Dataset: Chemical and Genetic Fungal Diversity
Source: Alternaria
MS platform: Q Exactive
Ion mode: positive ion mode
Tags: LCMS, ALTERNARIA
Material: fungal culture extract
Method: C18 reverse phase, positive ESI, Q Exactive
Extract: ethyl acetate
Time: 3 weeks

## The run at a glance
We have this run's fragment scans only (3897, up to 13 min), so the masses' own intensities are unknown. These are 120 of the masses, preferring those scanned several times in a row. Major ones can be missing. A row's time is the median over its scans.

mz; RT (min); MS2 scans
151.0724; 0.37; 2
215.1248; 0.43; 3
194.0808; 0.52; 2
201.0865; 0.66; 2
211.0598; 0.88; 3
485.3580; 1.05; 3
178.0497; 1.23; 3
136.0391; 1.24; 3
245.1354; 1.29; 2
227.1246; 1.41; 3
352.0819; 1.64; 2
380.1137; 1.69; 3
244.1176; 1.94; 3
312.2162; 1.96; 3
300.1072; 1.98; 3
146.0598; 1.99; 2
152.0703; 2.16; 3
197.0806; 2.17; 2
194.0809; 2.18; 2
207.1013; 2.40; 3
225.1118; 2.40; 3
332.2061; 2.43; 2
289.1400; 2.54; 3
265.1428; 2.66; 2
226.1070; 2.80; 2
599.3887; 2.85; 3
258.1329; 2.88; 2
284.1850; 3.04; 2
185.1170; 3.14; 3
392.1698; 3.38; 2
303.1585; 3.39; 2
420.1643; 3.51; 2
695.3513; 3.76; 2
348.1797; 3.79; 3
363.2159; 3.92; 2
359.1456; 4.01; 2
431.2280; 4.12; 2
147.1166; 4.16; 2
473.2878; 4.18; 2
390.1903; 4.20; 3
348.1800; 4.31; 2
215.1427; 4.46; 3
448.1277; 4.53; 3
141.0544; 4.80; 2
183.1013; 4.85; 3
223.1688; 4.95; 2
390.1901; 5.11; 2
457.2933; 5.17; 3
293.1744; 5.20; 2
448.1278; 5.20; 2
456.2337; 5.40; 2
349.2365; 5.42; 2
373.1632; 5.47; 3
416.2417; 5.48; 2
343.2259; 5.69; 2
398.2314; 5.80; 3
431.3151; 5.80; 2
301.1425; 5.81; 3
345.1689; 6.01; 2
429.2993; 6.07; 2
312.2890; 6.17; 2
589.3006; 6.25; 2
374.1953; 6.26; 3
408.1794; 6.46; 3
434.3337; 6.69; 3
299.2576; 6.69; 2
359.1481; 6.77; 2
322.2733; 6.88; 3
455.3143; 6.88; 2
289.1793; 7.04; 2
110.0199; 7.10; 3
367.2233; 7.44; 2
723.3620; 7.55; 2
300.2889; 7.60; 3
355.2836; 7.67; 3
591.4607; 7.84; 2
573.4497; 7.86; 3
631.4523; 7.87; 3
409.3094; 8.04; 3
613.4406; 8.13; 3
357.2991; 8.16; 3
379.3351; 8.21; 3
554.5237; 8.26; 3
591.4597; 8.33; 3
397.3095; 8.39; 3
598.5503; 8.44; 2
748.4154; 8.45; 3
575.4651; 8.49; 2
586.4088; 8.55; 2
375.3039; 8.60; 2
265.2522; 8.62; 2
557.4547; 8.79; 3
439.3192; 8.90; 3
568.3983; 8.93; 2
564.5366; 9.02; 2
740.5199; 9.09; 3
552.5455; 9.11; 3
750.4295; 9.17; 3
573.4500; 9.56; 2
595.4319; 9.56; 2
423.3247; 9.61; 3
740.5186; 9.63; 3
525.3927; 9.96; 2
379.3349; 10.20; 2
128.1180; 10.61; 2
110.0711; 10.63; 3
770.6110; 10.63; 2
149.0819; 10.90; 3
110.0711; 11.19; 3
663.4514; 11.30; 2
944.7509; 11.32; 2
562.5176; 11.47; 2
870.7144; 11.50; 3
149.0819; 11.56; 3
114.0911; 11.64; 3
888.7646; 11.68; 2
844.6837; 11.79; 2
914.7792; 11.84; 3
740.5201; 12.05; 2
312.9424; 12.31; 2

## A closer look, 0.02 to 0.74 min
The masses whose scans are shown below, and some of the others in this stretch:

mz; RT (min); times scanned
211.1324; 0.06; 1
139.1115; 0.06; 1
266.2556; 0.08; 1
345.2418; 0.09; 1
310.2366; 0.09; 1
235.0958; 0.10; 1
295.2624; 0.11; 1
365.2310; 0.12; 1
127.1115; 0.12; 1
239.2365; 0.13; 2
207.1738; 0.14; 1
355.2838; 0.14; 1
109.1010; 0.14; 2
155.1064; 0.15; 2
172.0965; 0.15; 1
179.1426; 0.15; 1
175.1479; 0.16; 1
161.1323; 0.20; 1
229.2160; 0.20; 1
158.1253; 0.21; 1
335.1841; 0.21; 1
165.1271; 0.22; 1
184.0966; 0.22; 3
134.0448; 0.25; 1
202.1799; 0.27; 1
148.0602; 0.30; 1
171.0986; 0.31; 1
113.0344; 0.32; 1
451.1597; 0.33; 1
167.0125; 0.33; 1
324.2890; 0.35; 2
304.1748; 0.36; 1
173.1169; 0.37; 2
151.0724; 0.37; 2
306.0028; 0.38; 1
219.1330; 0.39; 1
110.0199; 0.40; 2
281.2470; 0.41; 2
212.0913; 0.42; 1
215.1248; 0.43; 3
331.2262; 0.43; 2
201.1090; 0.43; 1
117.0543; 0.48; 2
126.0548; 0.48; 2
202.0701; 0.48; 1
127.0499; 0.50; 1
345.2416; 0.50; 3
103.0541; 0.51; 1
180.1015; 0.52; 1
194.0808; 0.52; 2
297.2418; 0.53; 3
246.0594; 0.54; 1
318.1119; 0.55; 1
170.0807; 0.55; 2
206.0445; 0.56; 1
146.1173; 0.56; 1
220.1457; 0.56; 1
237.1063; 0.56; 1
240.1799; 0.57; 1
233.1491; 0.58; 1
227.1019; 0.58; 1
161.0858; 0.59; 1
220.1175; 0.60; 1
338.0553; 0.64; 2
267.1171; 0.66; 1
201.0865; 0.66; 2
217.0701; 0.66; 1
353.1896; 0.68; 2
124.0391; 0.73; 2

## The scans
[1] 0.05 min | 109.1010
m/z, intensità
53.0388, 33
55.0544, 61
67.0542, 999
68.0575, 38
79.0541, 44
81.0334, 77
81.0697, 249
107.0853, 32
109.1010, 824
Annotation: Ion formula C8H13+; adduct and structure open.
Peak formulas, by exact mass:
  55.0544 C4H7+
  67.0542 C5H7+
  79.0541 C6H7+
  81.0697 C6H9+
  109.1010 C8H13+ (precursor)

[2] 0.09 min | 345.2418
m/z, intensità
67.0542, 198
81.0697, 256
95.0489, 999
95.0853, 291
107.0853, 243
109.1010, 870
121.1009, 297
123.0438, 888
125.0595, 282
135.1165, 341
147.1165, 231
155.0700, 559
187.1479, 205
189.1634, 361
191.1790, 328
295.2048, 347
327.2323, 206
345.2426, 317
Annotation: Ion formula C22H33O3+; adduct and structure open. Likely class: Prenol lipids.
Peak formulas, by exact mass:
  67.0542 C5H7+
  81.0697 C6H9+
  95.0489 C6H7O+
  95.0853 C7H11+
  107.0853 C8H11+
  109.1010 C8H13+
  123.0438 C7H7O2+
  125.0595 C7H9O2+
  135.1165 C10H15+
  155.0700 C8H11O3+
  187.1479 C14H19+
  189.1634 C14H21+
  191.1790 C14H23+
  295.2048 C21H27O+
  327.2323 C22H31O2+
  345.2426 C22H33O3+ (precursor)

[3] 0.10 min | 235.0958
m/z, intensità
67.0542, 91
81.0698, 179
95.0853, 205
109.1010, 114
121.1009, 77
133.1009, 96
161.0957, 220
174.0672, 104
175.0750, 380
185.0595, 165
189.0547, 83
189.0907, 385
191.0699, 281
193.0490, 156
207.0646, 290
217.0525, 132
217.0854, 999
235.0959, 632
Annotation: Likely formula C13H14O4 ([M+H]+, ion C13H15O4+).
Peak formulas, by exact mass:
  67.0542 C5H7+
  81.0698 C6H9+
  95.0853 C7H11+
  161.0957 C11H13O+
  174.0672 C11H10O2+•
  175.0750 C11H11O2+
  185.0595 C12H9O2+
  189.0547 C11H9O3+
  189.0907 C12H13O2+
  191.0699 C11H11O3+
  193.0490 C10H9O4+
  207.0646 C11H11O4+
  217.0854 C13H13O3+
  235.0959 C13H15O4+ (precursor)

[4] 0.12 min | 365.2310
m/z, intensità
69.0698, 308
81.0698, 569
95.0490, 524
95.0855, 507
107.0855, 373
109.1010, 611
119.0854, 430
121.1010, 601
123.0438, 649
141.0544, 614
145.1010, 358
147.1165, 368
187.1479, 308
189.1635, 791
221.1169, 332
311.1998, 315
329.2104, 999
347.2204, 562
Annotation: Ion formula C21H33O5+; adduct and structure open.
Peak formulas, by exact mass:
  69.0698 C5H9+
  81.0698 C6H9+
  95.0490 C6H7O+
  95.0855 C7H11+
  107.0855 C8H11+
  109.1010 C8H13+
  119.0854 C9H11+
  123.0438 C7H7O2+
  141.0544 C7H9O3+
  145.1010 C11H13+
  187.1479 C14H19+
  189.1635 C14H21+
  221.1169 C13H17O3+
  311.1998 C21H27O2+
  329.2104 C21H29O3+
  347.2204 C21H31O4+

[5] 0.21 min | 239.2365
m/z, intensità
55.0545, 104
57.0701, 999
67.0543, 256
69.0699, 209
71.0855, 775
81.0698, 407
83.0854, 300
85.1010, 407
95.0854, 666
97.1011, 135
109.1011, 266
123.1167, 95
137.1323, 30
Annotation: Ion formula C16H31O+; adduct and structure open. Likely class: Fatty Acyls.
Peak formulas, by exact mass:
  55.0545 C4H7+
  57.0701 C4H9+
  67.0543 C5H7+
  69.0699 C5H9+
  71.0855 C5H11+
  81.0698 C6H9+
  83.0854 C6H11+
  85.1010 C6H13+
  95.0854 C7H11+
  97.1011 C7H13+
  109.1011 C8H13+
  123.1167 C9H15+

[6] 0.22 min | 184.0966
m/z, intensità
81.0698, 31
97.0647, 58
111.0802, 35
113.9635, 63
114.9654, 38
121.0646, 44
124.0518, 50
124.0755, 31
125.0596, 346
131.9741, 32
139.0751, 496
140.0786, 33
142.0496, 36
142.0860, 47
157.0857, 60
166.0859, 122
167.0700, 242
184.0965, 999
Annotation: Likely formula C9H13NO3 ([M+H]+, ion C9H14NO3+).
Peak formulas, by exact mass:
  81.0698 C6H9+
  97.0647 C6H9O+
  111.0802 C7H11O+
  121.0646 C8H9O+
  124.0518 C7H8O2+•
  124.0755 C7H10NO+
  125.0596 C7H9O2+
  139.0751 C8H11O2+
  142.0496 C6H8NO3+
  142.0860 C7H12NO2+
  157.0857 C8H13O3+
  166.0859 C9H12NO2+
  167.0700 C9H11O3+
  184.0965 C9H14NO3+ (precursor)
Ranked candidates for C9H13NO3 [M+H]+:
  3-Aipta, CC(=O)C1=C(O)C(C(C)C)NC1=O, p=0.15
  other, p=0.85

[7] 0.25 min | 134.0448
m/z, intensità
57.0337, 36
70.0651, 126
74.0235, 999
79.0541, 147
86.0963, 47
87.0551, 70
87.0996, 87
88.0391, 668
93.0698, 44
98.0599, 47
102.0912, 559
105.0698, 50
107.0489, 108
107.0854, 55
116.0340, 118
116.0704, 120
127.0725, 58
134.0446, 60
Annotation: [M+H]+ of C4H7NO4: Aspartic acid, NC(CC(=O)O)C(=O)O. Likely class: Carboxylic acids and derivatives.
Peak formulas, by exact mass:
  74.0235 C2H4NO2+
  88.0391 C3H6NO2+
  116.0340 C4H6NO3+
  134.0446 C4H8NO4+ (precursor)
Ranked candidates for C4H7NO4 [M+H]+:
  Aspartic acid, NC(CC(=O)O)C(=O)O, p=0.91
  other, p=0.09

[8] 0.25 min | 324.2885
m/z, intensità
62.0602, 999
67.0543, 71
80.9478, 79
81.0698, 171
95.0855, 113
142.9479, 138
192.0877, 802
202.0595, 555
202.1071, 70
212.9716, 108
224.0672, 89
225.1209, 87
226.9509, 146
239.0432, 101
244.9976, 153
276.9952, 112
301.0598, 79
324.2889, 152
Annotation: [M+H]+ of NAE 18:2, C20H37NO2 (rule-based lipid annotation). The chain is known only by its carbons and double bonds.
Peak formulas, by exact mass:
  62.0602 C2H8NO+
  67.0543 C5H7+
  81.0698 C6H9+
  95.0855 C7H11+
  324.2889 C20H38NO2+ (precursor)

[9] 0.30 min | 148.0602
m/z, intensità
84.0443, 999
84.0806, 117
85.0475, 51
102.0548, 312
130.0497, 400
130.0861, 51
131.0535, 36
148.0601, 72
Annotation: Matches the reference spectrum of glutamic acid. Formula C5H9NO4, ion [M+H]+, structure O=C(O)C(N)CCC(=O)O.
Peak formulas, by exact mass:
  84.0443 C4H6NO+
  102.0548 C4H8NO2+
  130.0497 C5H8NO3+
  148.0601 C5H10NO4+ (precursor)

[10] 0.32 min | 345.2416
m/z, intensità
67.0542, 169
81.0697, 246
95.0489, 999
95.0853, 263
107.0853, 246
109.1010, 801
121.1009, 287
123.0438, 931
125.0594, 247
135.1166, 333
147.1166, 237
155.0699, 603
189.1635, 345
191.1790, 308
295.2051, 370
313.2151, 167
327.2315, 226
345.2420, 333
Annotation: Ion formula C22H33O3+; adduct and structure open.
Peak formulas, by exact mass:
  67.0542 C5H7+
  81.0697 C6H9+
  95.0489 C6H7O+
  95.0853 C7H11+
  107.0853 C8H11+
  109.1010 C8H13+
  123.0438 C7H7O2+
  125.0594 C7H9O2+
  135.1166 C10H15+
  155.0699 C8H11O3+
  189.1635 C14H21+
  191.1790 C14H23+
  295.2051 C21H27O+
  313.2151 C21H29O2+
  327.2315 C22H31O2+
  345.2420 C22H33O3+ (precursor)

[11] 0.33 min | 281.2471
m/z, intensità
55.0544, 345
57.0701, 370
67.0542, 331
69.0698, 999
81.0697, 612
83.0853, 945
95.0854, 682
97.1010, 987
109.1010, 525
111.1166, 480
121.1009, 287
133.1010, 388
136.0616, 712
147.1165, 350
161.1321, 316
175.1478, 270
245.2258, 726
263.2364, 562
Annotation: Ion formula C18H33O2+; adduct and structure open.
Peak formulas, by exact mass:
  55.0544 C4H7+
  57.0701 C4H9+
  67.0542 C5H7+
  69.0698 C5H9+
  81.0697 C6H9+
  83.0853 C6H11+
  95.0854 C7H11+
  97.1010 C7H13+
  109.1010 C8H13+
  111.1166 C8H15+
  245.2258 C18H29+
  263.2364 C18H31O+

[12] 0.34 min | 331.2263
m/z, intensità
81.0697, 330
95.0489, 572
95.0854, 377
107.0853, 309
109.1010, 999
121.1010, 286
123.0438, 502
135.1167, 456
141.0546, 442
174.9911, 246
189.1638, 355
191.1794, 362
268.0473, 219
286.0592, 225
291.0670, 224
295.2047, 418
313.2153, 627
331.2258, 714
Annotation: Ion formula C21H31O3+; adduct and structure open. Likely class: Prenol lipids.
Peak formulas, by exact mass:
  81.0697 C6H9+
  95.0489 C6H7O+
  95.0854 C7H11+
  107.0853 C8H11+
  109.1010 C8H13+
  123.0438 C7H7O2+
  135.1167 C10H15+
  141.0546 C7H9O3+
  189.1638 C14H21+
  191.1794 C14H23+
  295.2047 C21H27O+
  313.2153 C21H29O2+
  331.2258 C21H31O3+ (precursor)

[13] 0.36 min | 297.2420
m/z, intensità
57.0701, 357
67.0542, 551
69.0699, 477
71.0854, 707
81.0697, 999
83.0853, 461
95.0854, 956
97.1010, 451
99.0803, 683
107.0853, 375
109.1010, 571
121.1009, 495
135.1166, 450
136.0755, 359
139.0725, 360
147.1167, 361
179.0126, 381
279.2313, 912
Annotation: Ion formula C18H33O3+; adduct and structure open.
Peak formulas, by exact mass:
  57.0701 C4H9+
  67.0542 C5H7+
  69.0699 C5H9+
  71.0854 C5H11+
  81.0697 C6H9+
  83.0853 C6H11+
  95.0854 C7H11+
  97.1010 C7H13+
  99.0803 C6H11O+
  107.0853 C8H11+
  109.1010 C8H13+
  135.1166 C10H15+
  279.2313 C18H31O2+

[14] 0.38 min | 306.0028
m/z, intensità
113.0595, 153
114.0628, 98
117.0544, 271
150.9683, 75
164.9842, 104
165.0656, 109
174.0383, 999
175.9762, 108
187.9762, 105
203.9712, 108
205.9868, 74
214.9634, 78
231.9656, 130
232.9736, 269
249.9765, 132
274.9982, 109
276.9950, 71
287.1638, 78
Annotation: Neutral losses: C2H8NO4P to 164.9842.

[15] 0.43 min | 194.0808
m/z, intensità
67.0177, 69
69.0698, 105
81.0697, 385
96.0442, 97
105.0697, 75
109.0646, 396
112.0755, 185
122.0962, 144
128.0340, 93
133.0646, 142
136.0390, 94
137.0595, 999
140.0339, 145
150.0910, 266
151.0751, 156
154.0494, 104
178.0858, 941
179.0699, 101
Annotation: Ion formula C10H12NO3+; adduct and structure open.
Peak formulas, by exact mass:
  67.0177 C4H3O+
  69.0698 C5H9+
  81.0697 C6H9+
  96.0442 C5H6NO+
  105.0697 C8H9+
  109.0646 C7H9O+
  112.0755 C6H10NO+
  122.0962 C8H12N+
  128.0340 C5H6NO3+
  133.0646 C9H9O+
  136.0390 C7H6NO2+
  137.0595 C8H9O2+
  140.0339 C6H6NO3+
  150.0910 C9H12NO+
  151.0751 C9H11O2+
  154.0494 C7H8NO3+

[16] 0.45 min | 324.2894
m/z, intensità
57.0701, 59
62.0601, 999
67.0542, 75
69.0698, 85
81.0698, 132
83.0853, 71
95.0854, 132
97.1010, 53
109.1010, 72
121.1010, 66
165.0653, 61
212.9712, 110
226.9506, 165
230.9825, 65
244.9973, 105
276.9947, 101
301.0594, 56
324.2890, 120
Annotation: NAE 18:2, C20H37NO2, [M+H]+; N-acylethanolamine by its class-specific fragments.
Peak formulas, by exact mass:
  57.0701 C4H9+
  62.0601 C2H8NO+
  67.0542 C5H7+
  69.0698 C5H9+
  81.0698 C6H9+
  83.0853 C6H11+
  95.0854 C7H11+
  97.1010 C7H13+
  109.1010 C8H13+
  324.2890 C20H38NO2+ (precursor)

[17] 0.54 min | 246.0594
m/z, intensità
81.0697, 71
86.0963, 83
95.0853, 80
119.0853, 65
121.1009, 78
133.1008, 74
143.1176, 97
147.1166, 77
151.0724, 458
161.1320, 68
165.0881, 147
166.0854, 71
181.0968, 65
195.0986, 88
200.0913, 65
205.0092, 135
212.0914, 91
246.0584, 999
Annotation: Tentative composition C8H9N5NaO3+. This ion alone may not settle the call.

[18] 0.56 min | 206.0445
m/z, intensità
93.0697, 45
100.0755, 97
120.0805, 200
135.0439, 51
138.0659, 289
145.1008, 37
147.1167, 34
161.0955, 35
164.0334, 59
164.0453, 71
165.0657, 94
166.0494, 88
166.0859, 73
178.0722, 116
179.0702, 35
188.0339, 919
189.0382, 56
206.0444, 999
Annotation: Likely formula C10H7NO4 ([M+H]+, ion C10H8NO4+).
Peak formulas, by exact mass:
  135.0439 C8H7O2+
  164.0334 C8H6NO3+
  188.0339 C10H6NO3+
  206.0444 C10H8NO4+ (precursor)

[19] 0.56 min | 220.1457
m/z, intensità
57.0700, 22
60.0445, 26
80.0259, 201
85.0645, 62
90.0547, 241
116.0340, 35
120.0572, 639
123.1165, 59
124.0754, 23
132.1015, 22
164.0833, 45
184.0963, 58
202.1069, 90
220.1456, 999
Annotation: Likely formula C11H22ClNO ([M+H]+, ion C11H23ClNO+).
Peak formulas, by exact mass:
  60.0445 C2H6NO+
  80.0259 C2H7ClN+
  85.0645 C5H9O+
  120.0572 C5H11ClN+
  123.1165 C9H15+
  164.0833 C7H15ClNO+
  220.1456 C11H23ClNO+ (precursor)
Ranked candidates for C11H22ClNO [M+H]+:
  CC1(C)CC(O)CC(C)(C)N1CCCl (in silico), p=0.18
  other, p=0.82

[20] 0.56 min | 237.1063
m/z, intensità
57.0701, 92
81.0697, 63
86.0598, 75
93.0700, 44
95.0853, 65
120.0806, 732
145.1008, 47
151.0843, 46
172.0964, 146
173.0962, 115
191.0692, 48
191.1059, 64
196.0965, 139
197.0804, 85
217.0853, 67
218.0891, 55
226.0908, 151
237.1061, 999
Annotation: Small ions: 172.0964 C8H14NO3+, 145.1008 C11H13+, 120.0806 C8H10N+, 95.0853 C7H11+, 93.0700 C7H9+, 86.0598 C4H8NO+, 81.0697 C6H9+, 57.0701 C4H9+.

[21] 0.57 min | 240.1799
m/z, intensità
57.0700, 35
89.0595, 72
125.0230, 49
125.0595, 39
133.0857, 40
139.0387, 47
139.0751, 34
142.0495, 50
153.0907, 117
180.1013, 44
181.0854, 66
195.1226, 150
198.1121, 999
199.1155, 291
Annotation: Tentative composition C10H26NO5+. This scan alone may not settle the call. Some main peaks are unassigned, so the spectrum may be mixed.

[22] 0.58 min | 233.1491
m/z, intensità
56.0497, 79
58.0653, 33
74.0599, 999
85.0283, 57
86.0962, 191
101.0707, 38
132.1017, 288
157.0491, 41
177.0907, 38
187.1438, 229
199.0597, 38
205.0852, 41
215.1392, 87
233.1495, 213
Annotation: Likely formula C10H20N2O4 ([M+H]+, ion C10H21N2O4+). Likely class: Carboxylic acids and derivatives.
Peak formulas, by exact mass:
  56.0497 C3H6N+
  74.0599 C3H8NO+
  85.0283 C4H5O2+
  86.0962 C5H12N+
  132.1017 C6H14NO2+
  187.1438 C9H19N2O2+
  215.1392 C10H19N2O3+
  233.1495 C10H21N2O4+ (precursor)

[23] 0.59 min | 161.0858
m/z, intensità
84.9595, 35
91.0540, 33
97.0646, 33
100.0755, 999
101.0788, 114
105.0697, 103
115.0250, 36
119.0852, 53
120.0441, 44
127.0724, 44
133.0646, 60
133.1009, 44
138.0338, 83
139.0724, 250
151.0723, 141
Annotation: Small ions: 100.0755 C5H10NO+.

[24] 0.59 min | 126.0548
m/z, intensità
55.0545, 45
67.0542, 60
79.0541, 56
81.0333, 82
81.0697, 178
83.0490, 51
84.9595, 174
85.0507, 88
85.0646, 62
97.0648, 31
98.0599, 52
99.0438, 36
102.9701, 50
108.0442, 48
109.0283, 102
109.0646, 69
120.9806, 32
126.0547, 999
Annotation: Ion formula C6H8NO2+; adduct and structure open.

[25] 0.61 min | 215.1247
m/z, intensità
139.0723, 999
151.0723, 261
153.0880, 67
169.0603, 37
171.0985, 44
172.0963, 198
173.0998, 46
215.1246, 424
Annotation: [M+H]+ of C7H14N6O2; best candidate, uncertain: 2-N,4-N-bis(methoxymethyl)-1,3,5-triazine-2,4,6-triamine, COCNc1nc(N)nc(NCOC)n1. Likely class: Triazines.
Ranked candidates for C7H14N6O2 [M+H]+:
  2-N,4-N-bis(methoxymethyl)-1,3,5-triazine-2,4,6-triamine, COCNc1nc(N)nc(NCOC)n1, p=0.66
  2-N,2-N-bis(methoxymethyl)-1,3,5-triazine-2,4,6-triamine, COCN(COC)c1nc(N)nc(N)n1, p=0.10
  other, p=0.24

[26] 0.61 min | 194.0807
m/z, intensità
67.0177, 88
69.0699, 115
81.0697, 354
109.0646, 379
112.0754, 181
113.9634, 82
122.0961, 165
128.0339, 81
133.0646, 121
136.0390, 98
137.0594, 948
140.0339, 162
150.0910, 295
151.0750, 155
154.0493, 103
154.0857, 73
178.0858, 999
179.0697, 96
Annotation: Ion formula C10H12NO3+; adduct and structure open.
Peak formulas, by exact mass:
  67.0177 C4H3O+
  69.0699 C5H9+
  81.0697 C6H9+
  109.0646 C7H9O+
  112.0754 C6H10NO+
  122.0961 C8H12N+
  128.0339 C5H6NO3+
  133.0646 C9H9O+
  136.0390 C7H6NO2+
  137.0594 C8H9O2+
  140.0339 C6H6NO3+
  150.0910 C9H12NO+
  151.0750 C9H11O2+
  154.0493 C7H8NO3+

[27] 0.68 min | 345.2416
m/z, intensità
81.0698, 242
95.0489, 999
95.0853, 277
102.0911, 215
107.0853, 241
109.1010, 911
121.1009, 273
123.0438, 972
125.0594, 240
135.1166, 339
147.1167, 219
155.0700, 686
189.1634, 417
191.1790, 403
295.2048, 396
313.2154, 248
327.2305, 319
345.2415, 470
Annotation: Ion formula C22H33O3+; adduct and structure open. Likely class: Prenol lipids.
Peak formulas, by exact mass:
  81.0698 C6H9+
  95.0489 C6H7O+
  95.0853 C7H11+
  107.0853 C8H11+
  109.1010 C8H13+
  123.0438 C7H7O2+
  125.0594 C7H9O2+
  135.1166 C10H15+
  155.0700 C8H11O3+
  189.1634 C14H21+
  191.1790 C14H23+
  295.2048 C21H27O+
  313.2154 C21H29O2+
  327.2305 C22H31O2+
  345.2415 C22H33O3+ (precursor)

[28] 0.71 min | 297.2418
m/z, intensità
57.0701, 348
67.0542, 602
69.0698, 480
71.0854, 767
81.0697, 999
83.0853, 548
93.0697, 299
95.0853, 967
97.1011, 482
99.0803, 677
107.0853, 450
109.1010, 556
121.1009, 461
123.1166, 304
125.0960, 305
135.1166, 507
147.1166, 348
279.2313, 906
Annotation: Ion formula C18H33O3+; adduct and structure open.
Peak formulas, by exact mass:
  57.0701 C4H9+
  67.0542 C5H7+
  69.0698 C5H9+
  71.0854 C5H11+
  81.0697 C6H9+
  83.0853 C6H11+
  93.0697 C7H9+
  95.0853 C7H11+
  97.1011 C7H13+
  99.0803 C6H11O+
  107.0853 C8H11+
  109.1010 C8H13+
  123.1166 C9H15+
  125.0960 C8H13O+
  135.1166 C10H15+
  279.2313 C18H31O2+

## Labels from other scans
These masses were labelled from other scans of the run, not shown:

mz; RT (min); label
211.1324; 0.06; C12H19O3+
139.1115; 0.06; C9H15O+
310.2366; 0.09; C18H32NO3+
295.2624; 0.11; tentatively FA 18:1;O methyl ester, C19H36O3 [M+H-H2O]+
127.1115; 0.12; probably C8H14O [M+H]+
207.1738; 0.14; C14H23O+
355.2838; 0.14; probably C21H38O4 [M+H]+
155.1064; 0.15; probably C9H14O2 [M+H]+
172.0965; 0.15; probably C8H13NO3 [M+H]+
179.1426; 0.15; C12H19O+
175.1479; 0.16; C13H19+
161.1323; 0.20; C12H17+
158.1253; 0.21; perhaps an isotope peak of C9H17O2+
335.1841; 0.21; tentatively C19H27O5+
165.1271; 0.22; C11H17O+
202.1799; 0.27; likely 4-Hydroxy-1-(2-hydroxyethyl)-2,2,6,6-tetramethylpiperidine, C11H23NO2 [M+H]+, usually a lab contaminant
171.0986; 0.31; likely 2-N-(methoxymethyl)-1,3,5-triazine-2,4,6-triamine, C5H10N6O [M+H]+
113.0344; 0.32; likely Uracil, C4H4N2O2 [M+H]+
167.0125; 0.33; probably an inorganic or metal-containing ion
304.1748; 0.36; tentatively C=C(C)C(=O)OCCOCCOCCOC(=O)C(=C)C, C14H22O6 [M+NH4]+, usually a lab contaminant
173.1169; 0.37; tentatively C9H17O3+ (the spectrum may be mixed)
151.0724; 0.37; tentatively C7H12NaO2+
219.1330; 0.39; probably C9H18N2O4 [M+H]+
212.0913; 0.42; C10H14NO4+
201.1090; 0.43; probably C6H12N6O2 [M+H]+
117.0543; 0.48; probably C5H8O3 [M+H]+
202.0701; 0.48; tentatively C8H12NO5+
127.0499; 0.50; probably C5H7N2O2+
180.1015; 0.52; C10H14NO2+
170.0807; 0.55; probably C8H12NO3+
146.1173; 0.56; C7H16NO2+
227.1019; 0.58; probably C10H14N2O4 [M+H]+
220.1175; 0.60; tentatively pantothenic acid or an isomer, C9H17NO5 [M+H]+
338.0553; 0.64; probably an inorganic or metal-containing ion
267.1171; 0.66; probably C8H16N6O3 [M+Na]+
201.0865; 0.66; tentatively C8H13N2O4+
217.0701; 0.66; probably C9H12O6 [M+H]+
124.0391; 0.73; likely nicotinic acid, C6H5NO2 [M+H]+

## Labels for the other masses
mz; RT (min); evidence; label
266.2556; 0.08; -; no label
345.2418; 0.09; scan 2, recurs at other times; C22H33O3+ (perhaps background, or a peak's tail)
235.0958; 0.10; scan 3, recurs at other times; probably C13H14O4 [M+H]+ (perhaps background, or a peak's tail)
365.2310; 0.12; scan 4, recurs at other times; C21H33O5+ (perhaps background, or a peak's tail)
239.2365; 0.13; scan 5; C16H31O+
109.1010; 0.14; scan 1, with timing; probably [M+H-H2O]+ of the molecule that gives 127.1115 (C8H14O)
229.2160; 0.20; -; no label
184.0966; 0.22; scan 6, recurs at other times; probably C9H13NO3 [M+H]+ (perhaps background, or a peak's tail)
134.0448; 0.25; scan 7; Aspartic acid, C4H7NO4 [M+H]+
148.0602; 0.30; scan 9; putatively glutamic acid, C5H9NO4 [M+H]+
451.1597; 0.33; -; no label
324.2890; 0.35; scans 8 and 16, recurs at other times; NAE 18:2, C20H37NO2 [M+H]+ (perhaps background, or a peak's tail)
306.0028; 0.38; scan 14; no label
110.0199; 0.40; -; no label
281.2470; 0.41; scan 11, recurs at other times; C18H33O2+ (perhaps background, or a peak's tail)
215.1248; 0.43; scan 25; tentatively 2-N,4-N-bis(methoxymethyl)-1,3,5-triazine-2,4,6-triamine, C7H14N6O2 [M+H]+, usually a lab contaminant
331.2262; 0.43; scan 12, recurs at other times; C21H31O3+ (perhaps background, or a peak's tail)
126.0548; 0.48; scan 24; probably C6H8NO2+
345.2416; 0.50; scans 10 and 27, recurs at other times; C22H33O3+ (perhaps background, or a peak's tail)
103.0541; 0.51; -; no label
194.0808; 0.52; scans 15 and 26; C10H12NO3+
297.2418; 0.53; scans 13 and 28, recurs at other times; C18H33O3+ (perhaps background, or a peak's tail)
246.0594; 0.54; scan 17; tentatively C8H9N5NaO3+
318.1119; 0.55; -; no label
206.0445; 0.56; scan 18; probably C10H7NO4 [M+H]+
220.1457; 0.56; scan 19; probably C11H22ClNO [M+H]+
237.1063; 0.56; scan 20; no label
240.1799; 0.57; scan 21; tentatively C10H26NO5+ (the spectrum may be mixed)
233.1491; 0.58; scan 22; probably C10H20N2O4 [M+H]+
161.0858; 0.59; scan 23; no label
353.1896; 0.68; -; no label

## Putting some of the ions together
- At 0.12 min, 2 masses probably come from one molecule, C8H14O: 127.1115 [M+H]+ and 109.1010 [M+H-H2O]+.